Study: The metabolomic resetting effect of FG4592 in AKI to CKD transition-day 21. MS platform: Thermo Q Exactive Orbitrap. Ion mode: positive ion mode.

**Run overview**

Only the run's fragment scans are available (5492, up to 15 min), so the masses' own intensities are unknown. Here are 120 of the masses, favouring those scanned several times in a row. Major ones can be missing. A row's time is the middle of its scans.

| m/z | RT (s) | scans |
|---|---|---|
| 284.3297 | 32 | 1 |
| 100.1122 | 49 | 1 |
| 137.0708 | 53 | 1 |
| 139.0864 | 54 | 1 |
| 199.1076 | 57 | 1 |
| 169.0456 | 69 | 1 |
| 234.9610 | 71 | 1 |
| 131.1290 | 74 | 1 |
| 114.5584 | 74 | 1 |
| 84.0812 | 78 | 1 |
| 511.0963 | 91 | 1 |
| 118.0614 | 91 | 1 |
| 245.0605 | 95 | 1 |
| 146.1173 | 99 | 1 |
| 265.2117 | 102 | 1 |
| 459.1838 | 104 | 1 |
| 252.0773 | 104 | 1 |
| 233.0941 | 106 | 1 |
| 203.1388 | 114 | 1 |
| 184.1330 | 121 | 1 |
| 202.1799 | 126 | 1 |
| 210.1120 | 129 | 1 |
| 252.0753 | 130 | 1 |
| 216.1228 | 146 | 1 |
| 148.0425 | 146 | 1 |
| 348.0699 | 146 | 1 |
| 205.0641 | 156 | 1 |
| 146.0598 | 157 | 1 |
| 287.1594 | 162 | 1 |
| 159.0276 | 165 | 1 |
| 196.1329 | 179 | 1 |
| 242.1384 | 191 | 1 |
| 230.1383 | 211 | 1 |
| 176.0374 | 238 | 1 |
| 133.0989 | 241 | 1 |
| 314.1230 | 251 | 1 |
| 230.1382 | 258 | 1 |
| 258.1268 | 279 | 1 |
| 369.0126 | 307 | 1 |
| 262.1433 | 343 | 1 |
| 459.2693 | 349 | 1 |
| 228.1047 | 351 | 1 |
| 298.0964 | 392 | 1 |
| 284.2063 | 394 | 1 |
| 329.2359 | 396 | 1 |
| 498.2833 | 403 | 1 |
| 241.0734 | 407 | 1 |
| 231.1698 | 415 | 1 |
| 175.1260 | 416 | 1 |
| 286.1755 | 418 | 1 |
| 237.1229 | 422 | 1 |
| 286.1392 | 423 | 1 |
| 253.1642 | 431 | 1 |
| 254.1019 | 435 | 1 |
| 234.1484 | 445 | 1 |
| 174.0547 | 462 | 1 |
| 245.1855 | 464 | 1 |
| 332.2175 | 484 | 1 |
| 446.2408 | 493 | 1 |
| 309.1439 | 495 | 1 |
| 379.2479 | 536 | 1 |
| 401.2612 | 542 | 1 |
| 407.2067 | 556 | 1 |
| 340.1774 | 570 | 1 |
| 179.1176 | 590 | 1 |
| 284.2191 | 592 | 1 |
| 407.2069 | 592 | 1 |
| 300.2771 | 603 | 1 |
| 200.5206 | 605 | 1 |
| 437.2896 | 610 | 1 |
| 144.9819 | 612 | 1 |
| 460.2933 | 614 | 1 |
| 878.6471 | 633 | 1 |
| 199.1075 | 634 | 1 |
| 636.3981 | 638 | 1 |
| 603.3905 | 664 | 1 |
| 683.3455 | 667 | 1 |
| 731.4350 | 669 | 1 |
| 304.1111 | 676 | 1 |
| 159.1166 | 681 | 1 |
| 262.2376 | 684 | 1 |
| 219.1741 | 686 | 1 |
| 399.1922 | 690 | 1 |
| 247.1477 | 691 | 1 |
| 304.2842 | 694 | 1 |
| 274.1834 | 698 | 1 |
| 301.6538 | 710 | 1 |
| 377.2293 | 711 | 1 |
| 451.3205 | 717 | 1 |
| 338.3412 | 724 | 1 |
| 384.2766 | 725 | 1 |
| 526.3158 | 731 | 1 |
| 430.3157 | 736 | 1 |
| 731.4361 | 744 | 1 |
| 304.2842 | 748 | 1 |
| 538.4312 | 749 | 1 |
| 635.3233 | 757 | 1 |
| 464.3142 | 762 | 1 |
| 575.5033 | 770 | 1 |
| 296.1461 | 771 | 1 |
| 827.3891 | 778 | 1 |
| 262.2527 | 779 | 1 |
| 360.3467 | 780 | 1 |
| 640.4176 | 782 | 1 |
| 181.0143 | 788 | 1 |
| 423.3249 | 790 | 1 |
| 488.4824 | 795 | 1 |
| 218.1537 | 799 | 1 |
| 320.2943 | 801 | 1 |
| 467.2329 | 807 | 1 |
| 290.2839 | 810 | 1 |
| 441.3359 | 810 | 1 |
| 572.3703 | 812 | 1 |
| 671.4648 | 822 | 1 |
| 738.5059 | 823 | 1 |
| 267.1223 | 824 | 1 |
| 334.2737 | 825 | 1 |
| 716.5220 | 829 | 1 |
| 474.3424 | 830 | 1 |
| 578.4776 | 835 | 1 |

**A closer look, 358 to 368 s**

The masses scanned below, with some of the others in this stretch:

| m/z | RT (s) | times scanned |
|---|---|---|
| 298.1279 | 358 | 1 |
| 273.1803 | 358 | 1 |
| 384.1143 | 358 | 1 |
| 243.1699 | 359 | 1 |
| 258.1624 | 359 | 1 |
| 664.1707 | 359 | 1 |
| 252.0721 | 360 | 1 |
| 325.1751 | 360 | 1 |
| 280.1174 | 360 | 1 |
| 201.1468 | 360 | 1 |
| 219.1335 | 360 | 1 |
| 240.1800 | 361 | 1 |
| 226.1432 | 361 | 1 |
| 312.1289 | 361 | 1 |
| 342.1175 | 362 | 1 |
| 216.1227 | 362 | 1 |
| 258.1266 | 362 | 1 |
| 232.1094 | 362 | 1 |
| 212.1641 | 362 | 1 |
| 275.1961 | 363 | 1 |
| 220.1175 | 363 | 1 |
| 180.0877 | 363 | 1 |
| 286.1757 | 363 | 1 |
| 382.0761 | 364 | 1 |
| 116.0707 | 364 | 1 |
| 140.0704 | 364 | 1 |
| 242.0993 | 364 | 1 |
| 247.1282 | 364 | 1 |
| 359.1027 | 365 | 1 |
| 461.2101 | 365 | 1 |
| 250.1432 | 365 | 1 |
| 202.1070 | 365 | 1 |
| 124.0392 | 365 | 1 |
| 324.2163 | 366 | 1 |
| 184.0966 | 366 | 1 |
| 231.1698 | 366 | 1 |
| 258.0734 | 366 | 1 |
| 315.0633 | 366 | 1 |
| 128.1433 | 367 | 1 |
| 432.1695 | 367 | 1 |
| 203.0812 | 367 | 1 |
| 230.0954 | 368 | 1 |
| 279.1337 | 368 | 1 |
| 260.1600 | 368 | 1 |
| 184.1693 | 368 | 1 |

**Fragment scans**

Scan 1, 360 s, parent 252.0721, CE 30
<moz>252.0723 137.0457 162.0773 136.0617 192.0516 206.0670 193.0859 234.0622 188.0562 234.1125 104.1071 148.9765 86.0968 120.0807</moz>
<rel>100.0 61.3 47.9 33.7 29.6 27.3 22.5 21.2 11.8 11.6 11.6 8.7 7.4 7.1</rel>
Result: [M+H]+ of C9H9N5O4; best candidate, uncertain: 2-(9H-purin-6-ylamino)butanedioic acid, O=C(O)CC(Nc1ncnc2[nH]cnc12)C(=O)O.
Peak formulas, by exact mass:
  m/z 252.0723 precursor
  m/z 234.0622 C9H8N5O3+
  m/z 206.0670 C8H8N5O2+
  m/z 192.0516 C7H6N5O2+
  m/z 188.0562 C8H6N5O+
  m/z 162.0773 C7H8N5+
  m/z 137.0457 C5H5N4O+
Structure candidates for C9H9N5O4 [M+H]+, most likely first:
  2-(9H-purin-6-ylamino)butanedioic acid, O=C(O)CC(Nc1ncnc2[nH]cnc12)C(=O)O 0.58
  not listed 0.42

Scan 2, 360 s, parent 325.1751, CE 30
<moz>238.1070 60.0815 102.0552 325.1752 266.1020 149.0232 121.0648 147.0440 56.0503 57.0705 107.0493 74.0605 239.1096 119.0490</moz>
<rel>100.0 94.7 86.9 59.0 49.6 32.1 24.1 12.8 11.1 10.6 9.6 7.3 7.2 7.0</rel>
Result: Neutral losses: C3H9N to 266.1020. Small ions: 121.0648 C8H9O+, 107.0493 C7H7O+, 102.0552 C4H8NO2+, 74.0605 C3H8NO+, 60.0815 C3H10N+, 57.0705 C4H9+.

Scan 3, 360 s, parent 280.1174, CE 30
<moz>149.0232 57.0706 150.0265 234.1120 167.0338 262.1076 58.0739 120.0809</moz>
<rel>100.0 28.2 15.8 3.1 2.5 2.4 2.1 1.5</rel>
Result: Ion formula C14H18NO5+; adduct and structure open.
Peak formulas, by exact mass:
  m/z 149.0232 C8H5O3+
  m/z 57.0706 C4H9+

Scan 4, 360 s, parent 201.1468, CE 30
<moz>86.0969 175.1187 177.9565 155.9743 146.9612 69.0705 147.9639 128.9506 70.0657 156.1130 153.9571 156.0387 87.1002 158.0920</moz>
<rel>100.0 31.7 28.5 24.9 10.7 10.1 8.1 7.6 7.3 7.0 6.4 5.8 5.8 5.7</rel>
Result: Small ions: 156.1130 C7H14N3O+.

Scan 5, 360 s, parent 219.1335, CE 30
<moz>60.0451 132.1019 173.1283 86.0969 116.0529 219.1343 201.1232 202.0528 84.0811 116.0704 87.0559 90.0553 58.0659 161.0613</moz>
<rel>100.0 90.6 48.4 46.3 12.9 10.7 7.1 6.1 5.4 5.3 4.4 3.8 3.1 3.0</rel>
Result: Neutral formula C9H18N2O4 ([M+H]+); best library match Serylleucine, SMILES CC(C)CC(NC(=O)C(N)CO)C(=O)O. No standard was run, so an isomer is possible.
Peak formulas, by exact mass:
  m/z 219.1343 precursor
  m/z 201.1232 C9H17N2O3+
  m/z 173.1283 C8H17N2O2+
  m/z 132.1019 C6H14NO2+
  m/z 90.0553 C3H8NO2+
  m/z 87.0559 C3H7N2O+
  m/z 86.0969 C5H12N+
  m/z 60.0451 C2H6NO+

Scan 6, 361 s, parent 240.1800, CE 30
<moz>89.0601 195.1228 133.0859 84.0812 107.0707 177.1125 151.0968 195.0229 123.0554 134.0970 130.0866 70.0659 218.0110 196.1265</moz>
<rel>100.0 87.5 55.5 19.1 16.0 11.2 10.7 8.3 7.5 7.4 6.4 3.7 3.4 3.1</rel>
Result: [M+NH4]+ of C10H22O5, probably 3,6,9,12-Tetraoxatetradecan-1-ol, CCOCCOCCOCCOCCO.
Peak formulas, by exact mass:
  m/z 195.1228 C8H19O5+
  m/z 177.1125 C8H17O4+
  m/z 151.0968 C6H15O4+ (*OCCOCCOCCO)
  m/z 107.0707 C4H11O3+ (*OCCOCCO)
  m/z 89.0601 C4H9O2+
Structure candidates for C10H22O5 [M+NH4]+, most likely first:
  3,6,9,12-Tetraoxatetradecan-1-ol, CCOCCOCCOCCOCCO 0.71
  not listed 0.29

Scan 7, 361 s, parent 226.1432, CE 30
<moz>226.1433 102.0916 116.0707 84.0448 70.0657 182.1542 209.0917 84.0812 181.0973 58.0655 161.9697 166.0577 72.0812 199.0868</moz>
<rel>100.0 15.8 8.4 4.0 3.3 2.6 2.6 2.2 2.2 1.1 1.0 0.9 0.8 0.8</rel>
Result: Best ion formula, uncertain: C12H20NO3+.
Peak formulas, by exact mass:
  m/z 226.1433 precursor
  m/z 182.1542 C11H20NO+
  m/z 116.0707 C5H10NO2+
  m/z 102.0916 C5H12NO+
  m/z 84.0812 C5H10N+
  m/z 84.0448 C4H6NO+
  m/z 72.0812 C4H10N+
  m/z 70.0657 C4H8N+
  m/z 58.0655 C3H8N+

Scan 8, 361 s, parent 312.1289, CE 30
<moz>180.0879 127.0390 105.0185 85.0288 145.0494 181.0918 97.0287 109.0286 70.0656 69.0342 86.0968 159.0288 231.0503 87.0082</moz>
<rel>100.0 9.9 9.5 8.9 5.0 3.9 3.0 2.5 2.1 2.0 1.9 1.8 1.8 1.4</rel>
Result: Likely formula C12H17N5O5 ([M+H]+, ion C12H18N5O5+).
Peak formulas, by exact mass:
  m/z 180.0879 C7H10N5O+
  m/z 145.0494 C6H9O4+
  m/z 127.0390 C6H7O3+
  m/z 105.0185 C3H5O4+
  m/z 85.0288 C4H5O2+
Structure candidates for C12H17N5O5 [M+H]+, most likely first:
  N2,N2-Dimethylguanosine, CN(C)c1nc2c(ncn2C2OC(CO)C(O)C2O)c(=O)[nH]1 0.23
  CCNc1nc2c(=O)[nH]cnc2n1C1OC(CO)C(O)C1O 0.04
  not listed 0.73

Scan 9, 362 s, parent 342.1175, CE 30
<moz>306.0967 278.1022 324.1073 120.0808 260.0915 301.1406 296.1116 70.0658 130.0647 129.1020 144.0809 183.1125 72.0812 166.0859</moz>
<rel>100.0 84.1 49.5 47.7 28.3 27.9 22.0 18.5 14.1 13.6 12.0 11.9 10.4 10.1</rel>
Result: Likely formula C15H19NO8 ([M+H]+, ion C15H20NO8+).
Peak formulas, by exact mass:
  m/z 278.1022 C14H16NO5+
  m/z 260.0915 C14H14NO4+
  m/z 166.0859 C9H12NO2+
  m/z 144.0809 C10H10N+
  m/z 130.0647 C9H8N+
  m/z 120.0808 C8H10N+
  m/z 72.0812 C4H10N+
  m/z 70.0658 C4H8N+
Structure candidates for C15H19NO8 [M+H]+, most likely first:
  O=C(O)C(Cc1ccccc1)NC(=O)C1OC(O)C(O)C(O)C1O (in silico) 0.15
  O=C(O)C(Cc1ccccc1)NCC(=O)C(O)C(O)C(O)C(=O)O 0.05
  not listed 0.80

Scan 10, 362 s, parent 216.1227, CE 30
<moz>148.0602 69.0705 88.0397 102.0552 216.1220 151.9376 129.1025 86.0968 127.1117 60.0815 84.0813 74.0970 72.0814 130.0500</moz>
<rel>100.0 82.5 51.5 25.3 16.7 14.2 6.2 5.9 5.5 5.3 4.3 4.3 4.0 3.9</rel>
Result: Likely formula C10H17NO4 ([M+H]+, ion C10H18NO4+). Likely class: Carboxylic acids and derivatives.
Peak formulas, by exact mass:
  m/z 216.1220 precursor
  m/z 148.0602 C5H10NO4+
  m/z 127.1117 C8H15O+
  m/z 102.0552 C4H8NO2+
  m/z 88.0397 C3H6NO2+
  m/z 86.0968 C5H12N+
  m/z 84.0813 C5H10N+
  m/z 74.0970 C4H12N+
  m/z 72.0814 C4H10N+
  m/z 69.0705 C5H9+
  m/z 60.0815 C3H10N+

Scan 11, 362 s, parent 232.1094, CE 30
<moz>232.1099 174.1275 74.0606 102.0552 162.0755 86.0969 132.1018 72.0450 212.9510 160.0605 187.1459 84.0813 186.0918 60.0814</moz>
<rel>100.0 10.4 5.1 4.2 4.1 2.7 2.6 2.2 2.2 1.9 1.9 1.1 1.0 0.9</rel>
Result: Small ions: 102.0552 C4H8NO2+, 86.0969 C5H12N+, 84.0813 C5H10N+, 74.0606 C3H8NO+, 72.0450 C3H6NO+, 60.0814 C3H10N+. Often a marker: 86.0969 (leucine or isoleucine immonium); isomers are possible.

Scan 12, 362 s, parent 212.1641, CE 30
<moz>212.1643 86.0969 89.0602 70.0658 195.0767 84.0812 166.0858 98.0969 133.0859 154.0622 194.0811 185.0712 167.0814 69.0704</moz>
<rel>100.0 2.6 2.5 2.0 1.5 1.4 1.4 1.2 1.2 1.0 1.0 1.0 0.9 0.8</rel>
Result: Ion formula C12H22NO2+; adduct and structure open.
Peak formulas, by exact mass:
  m/z 212.1643 precursor
  m/z 98.0969 C6H12N+
  m/z 86.0969 C5H12N+
  m/z 84.0812 C5H10N+
  m/z 70.0658 C4H8N+
  m/z 69.0704 C5H9+

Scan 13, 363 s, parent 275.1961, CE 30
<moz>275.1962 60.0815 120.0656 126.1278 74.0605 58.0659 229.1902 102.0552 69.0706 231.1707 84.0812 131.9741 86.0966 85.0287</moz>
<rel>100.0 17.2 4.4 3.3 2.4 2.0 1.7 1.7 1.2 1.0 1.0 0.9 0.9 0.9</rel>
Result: Ion formula C13H27N2O4+; adduct and structure open.
Peak formulas, by exact mass:
  m/z 275.1962 precursor
  m/z 231.1707 C11H23N2O3+
  m/z 126.1278 C8H16N+
  m/z 120.0656 C4H10NO3+
  m/z 102.0552 C4H8NO2+
  m/z 86.0966 C5H12N+
  m/z 85.0287 C4H5O2+
  m/z 84.0812 C5H10N+
  m/z 74.0605 C3H8NO+
  m/z 69.0706 C5H9+
  m/z 60.0815 C3H10N+
  m/z 58.0659 C3H8N+

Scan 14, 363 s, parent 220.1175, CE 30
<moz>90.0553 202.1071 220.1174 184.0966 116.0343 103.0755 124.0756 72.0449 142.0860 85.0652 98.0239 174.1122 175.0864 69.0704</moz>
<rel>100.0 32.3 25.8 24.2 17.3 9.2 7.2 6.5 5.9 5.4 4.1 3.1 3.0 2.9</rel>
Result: pantothenic acid, C9H17NO5, [M+H]+, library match (level 2). SMILES CC(C)(CO)C(O)C(=O)NCCC(=O)O A positional isomer or stereoisomer could give the same spectrum.
Peak formulas, by exact mass:
  m/z 220.1174 precursor
  m/z 202.1071 C9H16NO4+
  m/z 184.0966 C9H14NO3+
  m/z 174.1122 C8H16NO3+
  m/z 142.0860 C7H12NO2+
  m/z 124.0756 C7H10NO+
  m/z 116.0343 C4H6NO3+ (*C(=O)NCCC(=O)O)
  m/z 103.0755 C5H11O2+ (*C(O)C(C)(C)CO)
  m/z 98.0239 C4H4NO2+
  m/z 90.0553 C3H8NO2+
  m/z 85.0652 C5H9O+
  m/z 72.0449 C3H6NO+
  m/z 69.0704 C5H9+

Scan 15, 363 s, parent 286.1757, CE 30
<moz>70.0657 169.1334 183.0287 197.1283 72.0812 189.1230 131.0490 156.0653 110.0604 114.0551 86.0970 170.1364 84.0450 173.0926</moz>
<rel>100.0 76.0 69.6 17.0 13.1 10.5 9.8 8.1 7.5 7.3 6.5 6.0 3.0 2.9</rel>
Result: [M+H]+ of C13H23N3O4; a weak lead is Pro-Val-Ala, CC(NC(=O)C(NC(=O)C1CCCN1)C(C)C)C(=O)O or something close to it.
Peak formulas, by exact mass:
  m/z 197.1283 C10H17N2O2+
  m/z 189.1230 C8H17N2O3+
  m/z 169.1334 C9H17N2O+
  m/z 156.0653 C7H10NO3+
  m/z 131.0490 C9H7O+
  m/z 114.0551 C5H8NO2+
  m/z 110.0604 C6H8NO+
  m/z 86.0970 C5H12N+
  m/z 72.0812 C4H10N+
  m/z 70.0657 C4H8N+

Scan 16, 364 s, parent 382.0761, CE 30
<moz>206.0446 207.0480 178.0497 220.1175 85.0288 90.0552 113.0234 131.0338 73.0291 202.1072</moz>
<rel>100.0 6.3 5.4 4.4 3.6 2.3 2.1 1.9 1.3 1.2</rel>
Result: Likely formula C16H15NO10 ([M+H]+, ion C16H16NO10+).
Peak formulas, by exact mass:
  m/z 206.0446 C10H8NO4+
  m/z 178.0497 C9H8NO3+

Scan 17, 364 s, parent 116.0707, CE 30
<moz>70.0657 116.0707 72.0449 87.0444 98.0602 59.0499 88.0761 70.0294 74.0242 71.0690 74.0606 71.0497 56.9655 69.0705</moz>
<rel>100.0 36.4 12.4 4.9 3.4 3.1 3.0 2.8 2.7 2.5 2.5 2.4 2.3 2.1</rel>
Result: Ion formula C5H10NO2+; adduct and structure open.
Peak formulas, by exact mass:
  m/z 116.0707 precursor
  m/z 87.0444 C4H7O2+
  m/z 72.0449 C3H6NO+
  m/z 70.0657 C4H8N+

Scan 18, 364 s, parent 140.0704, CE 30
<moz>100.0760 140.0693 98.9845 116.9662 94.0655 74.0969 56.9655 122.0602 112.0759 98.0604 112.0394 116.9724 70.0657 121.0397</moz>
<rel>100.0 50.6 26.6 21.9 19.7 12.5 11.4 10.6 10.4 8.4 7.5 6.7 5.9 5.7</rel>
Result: Small ions: 122.0602 C7H8NO+, 112.0759 C6H10NO+, 112.0394 C5H6NO2+, 100.0760 C5H10NO+, 98.0604 C5H8NO+, 94.0655 C6H8N+, 74.0969 C4H12N+, 70.0657 C4H8N+. The spectrum may be mixed.

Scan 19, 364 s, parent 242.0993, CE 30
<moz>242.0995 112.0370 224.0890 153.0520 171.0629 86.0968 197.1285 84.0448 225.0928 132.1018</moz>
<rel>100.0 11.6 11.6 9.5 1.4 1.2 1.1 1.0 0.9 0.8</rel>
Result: Appears at about the same time as scan 14, and together they fit one molecule, C9H17NO5, as [M+H]+ there and [M+Na]+ here. [M+Na]+ of C9H17NO5, probably pantothenic acid, CC(C)(CO)C(O)C(=O)NCCC(=O)O.
Peak formulas, by exact mass:
  m/z 242.0995 precursor
  m/z 224.0890 C9H15NNaO4+
  m/z 171.0629 C6H12NaO4+
  m/z 153.0520 C6H10NaO3+
  m/z 132.1018 C6H14NO2+
  m/z 112.0370 C3H7NNaO2+
  m/z 86.0968 C5H12N+
  m/z 84.0448 C4H6NO+
Structure candidates for C9H17NO5 [M+Na]+, most likely first:
  pantothenic acid, CC(C)(CO)C(O)C(=O)NCCC(=O)O 0.85
  not listed 0.15

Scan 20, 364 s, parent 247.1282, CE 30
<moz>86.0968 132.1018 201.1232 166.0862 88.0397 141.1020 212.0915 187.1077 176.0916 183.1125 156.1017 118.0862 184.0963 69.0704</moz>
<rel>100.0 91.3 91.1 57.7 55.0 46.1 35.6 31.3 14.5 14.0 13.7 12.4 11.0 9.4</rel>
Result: Putatively aspartylleucine (C10H18N2O5, [M+H]+): C(CC(C)C)(NC(=O)C(N)CC(=O)O)C(=O)O Isomers are not excluded.
Peak formulas, by exact mass:
  m/z 212.0915 C10H14NO4+
  m/z 201.1232 C9H17N2O3+
  m/z 187.1077 C8H15N2O3+
  m/z 184.0963 C9H14NO3+
  m/z 183.1125 C9H15N2O2+
  m/z 166.0862 C9H12NO2+
  m/z 156.1017 C8H14NO2+
  m/z 141.1020 C7H13N2O+
  m/z 132.1018 C6H14NO2+
  m/z 88.0397 C3H6NO2+
  m/z 86.0968 C5H12N+
  m/z 69.0704 C5H9+

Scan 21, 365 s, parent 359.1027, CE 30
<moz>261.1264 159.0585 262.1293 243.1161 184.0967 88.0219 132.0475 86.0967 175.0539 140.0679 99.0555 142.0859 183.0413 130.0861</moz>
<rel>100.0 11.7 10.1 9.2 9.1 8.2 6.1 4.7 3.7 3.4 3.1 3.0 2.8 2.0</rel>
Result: Ion formula C11H24N2O7PS+; adduct and structure open.

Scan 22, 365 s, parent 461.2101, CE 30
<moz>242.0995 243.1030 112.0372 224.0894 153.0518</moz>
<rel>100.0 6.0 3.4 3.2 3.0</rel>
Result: Comes out with scan 14, and together they fit one molecule, C9H17NO5, as [M+H]+ there and [2M+Na]+ here. So this ion is probably C18H34N2NaO10+.
Peak formulas, by exact mass:
  m/z 242.0995 C9H17NNaO5+

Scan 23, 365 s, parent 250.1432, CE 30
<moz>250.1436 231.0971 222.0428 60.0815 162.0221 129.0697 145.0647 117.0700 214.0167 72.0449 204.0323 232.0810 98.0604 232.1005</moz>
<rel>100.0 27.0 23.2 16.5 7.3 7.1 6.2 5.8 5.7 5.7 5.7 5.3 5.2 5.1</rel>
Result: Small ions: 129.0697 C10H9+, 117.0700 C9H9+, 98.0604 C5H8NO+, 72.0449 C3H6NO+, 60.0815 C3H10N+.

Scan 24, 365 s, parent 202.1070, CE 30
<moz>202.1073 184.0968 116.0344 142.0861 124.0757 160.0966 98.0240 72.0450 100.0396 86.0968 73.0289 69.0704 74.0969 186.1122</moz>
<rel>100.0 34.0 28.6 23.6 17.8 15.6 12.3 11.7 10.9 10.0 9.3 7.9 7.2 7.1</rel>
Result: Appears at about the same time as scan 14, and together they fit one molecule, C9H17NO5, as [M+H]+ there and [M+H-H2O]+ here. The ion is then C9H16NO4+.
Peak formulas, by exact mass:
  m/z 202.1073 precursor
  m/z 184.0968 C9H14NO3+
  m/z 160.0966 C7H14NO3+
  m/z 142.0861 C7H12NO2+
  m/z 124.0757 C7H10NO+
  m/z 116.0344 C4H6NO3+
  m/z 100.0396 C4H6NO2+
  m/z 98.0240 C4H4NO2+
  m/z 86.0968 C5H12N+
  m/z 74.0969 C4H12N+
  m/z 73.0289 C3H5O2+
  m/z 72.0450 C3H6NO+
  m/z 69.0704 C5H9+

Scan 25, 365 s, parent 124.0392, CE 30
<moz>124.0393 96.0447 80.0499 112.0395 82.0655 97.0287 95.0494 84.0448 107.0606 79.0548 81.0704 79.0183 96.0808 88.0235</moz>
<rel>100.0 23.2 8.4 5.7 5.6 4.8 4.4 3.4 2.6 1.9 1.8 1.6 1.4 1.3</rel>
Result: Ion formula C6H6NO2+; adduct and structure open.
Peak formulas, by exact mass:
  m/z 124.0393 precursor
  m/z 97.0287 C5H5O2+
  m/z 96.0447 C5H6NO+
  m/z 80.0499 C5H6N+
  m/z 79.0183 C5H3O+

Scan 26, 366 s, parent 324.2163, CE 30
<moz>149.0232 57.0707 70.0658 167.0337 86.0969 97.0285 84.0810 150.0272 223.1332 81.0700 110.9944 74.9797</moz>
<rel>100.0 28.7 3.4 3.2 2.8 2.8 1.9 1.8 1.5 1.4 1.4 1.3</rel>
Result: Ion formula C18H30NO4+; adduct and structure open. Likely class: Benzene and substituted derivatives.
Peak formulas, by exact mass:
  m/z 149.0232 C8H5O3+
  m/z 57.0707 C4H9+

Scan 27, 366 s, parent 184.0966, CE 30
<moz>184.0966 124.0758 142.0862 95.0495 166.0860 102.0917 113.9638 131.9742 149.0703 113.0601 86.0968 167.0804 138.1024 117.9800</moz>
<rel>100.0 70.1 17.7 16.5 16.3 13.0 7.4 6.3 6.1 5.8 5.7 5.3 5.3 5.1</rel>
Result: Elutes with scan 14, and the two masses fit one molecule, C9H17NO5, as [M+H]+ there and [M+H-2H2O]+ here. That would make the ion C9H14NO3+.
Peak formulas, by exact mass:
  m/z 184.0966 precursor
  m/z 166.0860 C9H12NO2+
  m/z 142.0862 C7H12NO2+
  m/z 124.0758 C7H10NO+
  m/z 113.0601 C6H9O2+
  m/z 102.0917 C5H12NO+
  m/z 95.0495 C6H7O+
  m/z 86.0968 C5H12N+

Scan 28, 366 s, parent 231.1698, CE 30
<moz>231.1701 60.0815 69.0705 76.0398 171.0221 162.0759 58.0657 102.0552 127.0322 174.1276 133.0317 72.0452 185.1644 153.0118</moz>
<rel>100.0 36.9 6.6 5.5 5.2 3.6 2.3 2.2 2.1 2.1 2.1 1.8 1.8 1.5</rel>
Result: Ion formula C11H23N2O3+; adduct and structure open. Likely class: Carboxylic acids and derivatives.
Peak formulas, by exact mass:
  m/z 231.1701 precursor
  m/z 185.1644 C10H21N2O+
  m/z 102.0552 C4H8NO2+
  m/z 76.0398 C2H6NO2+
  m/z 72.0452 C3H6NO+
  m/z 69.0705 C5H9+
  m/z 60.0815 C3H10N+
  m/z 58.0657 C3H8N+

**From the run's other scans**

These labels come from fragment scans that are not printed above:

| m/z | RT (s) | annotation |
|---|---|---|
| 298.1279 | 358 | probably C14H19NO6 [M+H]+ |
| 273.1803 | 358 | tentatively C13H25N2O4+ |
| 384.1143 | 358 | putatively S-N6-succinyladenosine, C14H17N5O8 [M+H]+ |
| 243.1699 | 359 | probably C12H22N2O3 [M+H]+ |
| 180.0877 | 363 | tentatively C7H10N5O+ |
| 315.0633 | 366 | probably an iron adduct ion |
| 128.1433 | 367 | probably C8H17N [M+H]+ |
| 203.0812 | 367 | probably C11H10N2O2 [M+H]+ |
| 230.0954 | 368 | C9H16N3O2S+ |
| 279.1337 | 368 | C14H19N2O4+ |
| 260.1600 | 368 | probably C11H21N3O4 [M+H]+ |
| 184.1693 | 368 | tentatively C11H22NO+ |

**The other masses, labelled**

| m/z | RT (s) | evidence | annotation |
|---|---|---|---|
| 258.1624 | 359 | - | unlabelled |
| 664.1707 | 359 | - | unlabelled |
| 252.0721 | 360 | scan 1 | tentatively 2-(9H-purin-6-ylamino)butanedioic acid, C9H9N5O4 [M+H]+ |
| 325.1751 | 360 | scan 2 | unlabelled |
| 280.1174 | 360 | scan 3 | C14H18NO5+ |
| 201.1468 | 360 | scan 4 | unlabelled |
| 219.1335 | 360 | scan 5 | putatively Serylleucine or an isomer, C9H18N2O4 [M+H]+ |
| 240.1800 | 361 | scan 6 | likely 3,6,9,12-Tetraoxatetradecan-1-ol, C10H22O5 [M+NH4]+, usually a lab contaminant |
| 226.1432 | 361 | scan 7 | tentatively C12H20NO3+ |
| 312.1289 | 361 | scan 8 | probably C12H17N5O5 [M+H]+ |
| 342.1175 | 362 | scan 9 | probably C15H19NO8 [M+H]+ |
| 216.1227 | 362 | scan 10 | probably C10H17NO4 [M+H]+ |
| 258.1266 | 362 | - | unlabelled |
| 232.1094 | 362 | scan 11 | unlabelled |
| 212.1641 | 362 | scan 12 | C12H22NO2+ |
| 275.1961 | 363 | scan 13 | C13H27N2O4+ |
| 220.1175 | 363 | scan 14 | putatively pantothenic acid, C9H17NO5 [M+H]+ |
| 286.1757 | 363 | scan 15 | tentatively Pro-Val-Ala or an isomer, C13H23N3O4 [M+H]+ |
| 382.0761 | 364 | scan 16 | probably C16H15NO10 [M+H]+ |
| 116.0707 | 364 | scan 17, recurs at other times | C5H10NO2+ (perhaps background, or a peak's tail) |
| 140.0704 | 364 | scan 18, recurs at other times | unlabelled (perhaps background, or a peak's tail) |
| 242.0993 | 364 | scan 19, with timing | probably [M+Na]+ of the molecule that gives 220.1175 (putatively pantothenic acid) |
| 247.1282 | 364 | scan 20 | putatively aspartylleucine or an isomer, C10H18N2O5 [M+H]+ |
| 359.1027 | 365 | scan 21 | probably C11H24N2O7PS+ |
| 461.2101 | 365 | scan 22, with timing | probably [2M+Na]+ of the molecule that gives 220.1175 (putatively pantothenic acid) |
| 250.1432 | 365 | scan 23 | unlabelled |
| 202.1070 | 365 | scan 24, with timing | probably [M+H-H2O]+ of the molecule that gives 220.1175 (putatively pantothenic acid) |
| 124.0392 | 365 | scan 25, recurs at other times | C6H6NO2+ (perhaps background, or a peak's tail) |
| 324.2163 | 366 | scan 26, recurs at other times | C18H30NO4+ (perhaps background, or a peak's tail) |
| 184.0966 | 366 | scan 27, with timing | probably [M+H-2H2O]+ of the molecule that gives 220.1175 (putatively pantothenic acid) |
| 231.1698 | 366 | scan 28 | C11H23N2O3+ |
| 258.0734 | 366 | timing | probably [M+K]+ of the molecule that gives 220.1175 (putatively pantothenic acid) |
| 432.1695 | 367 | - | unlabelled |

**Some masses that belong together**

- At 363 s, 6 masses probably come from one molecule, putatively pantothenic acid (C9H17NO5): 220.1175 [M+H]+, 242.0993 [M+Na]+, 258.0734 [M+K]+, 202.1070 [M+H-H2O]+, 184.0966 [M+H-2H2O]+ and 461.2101 [2M+Na]+.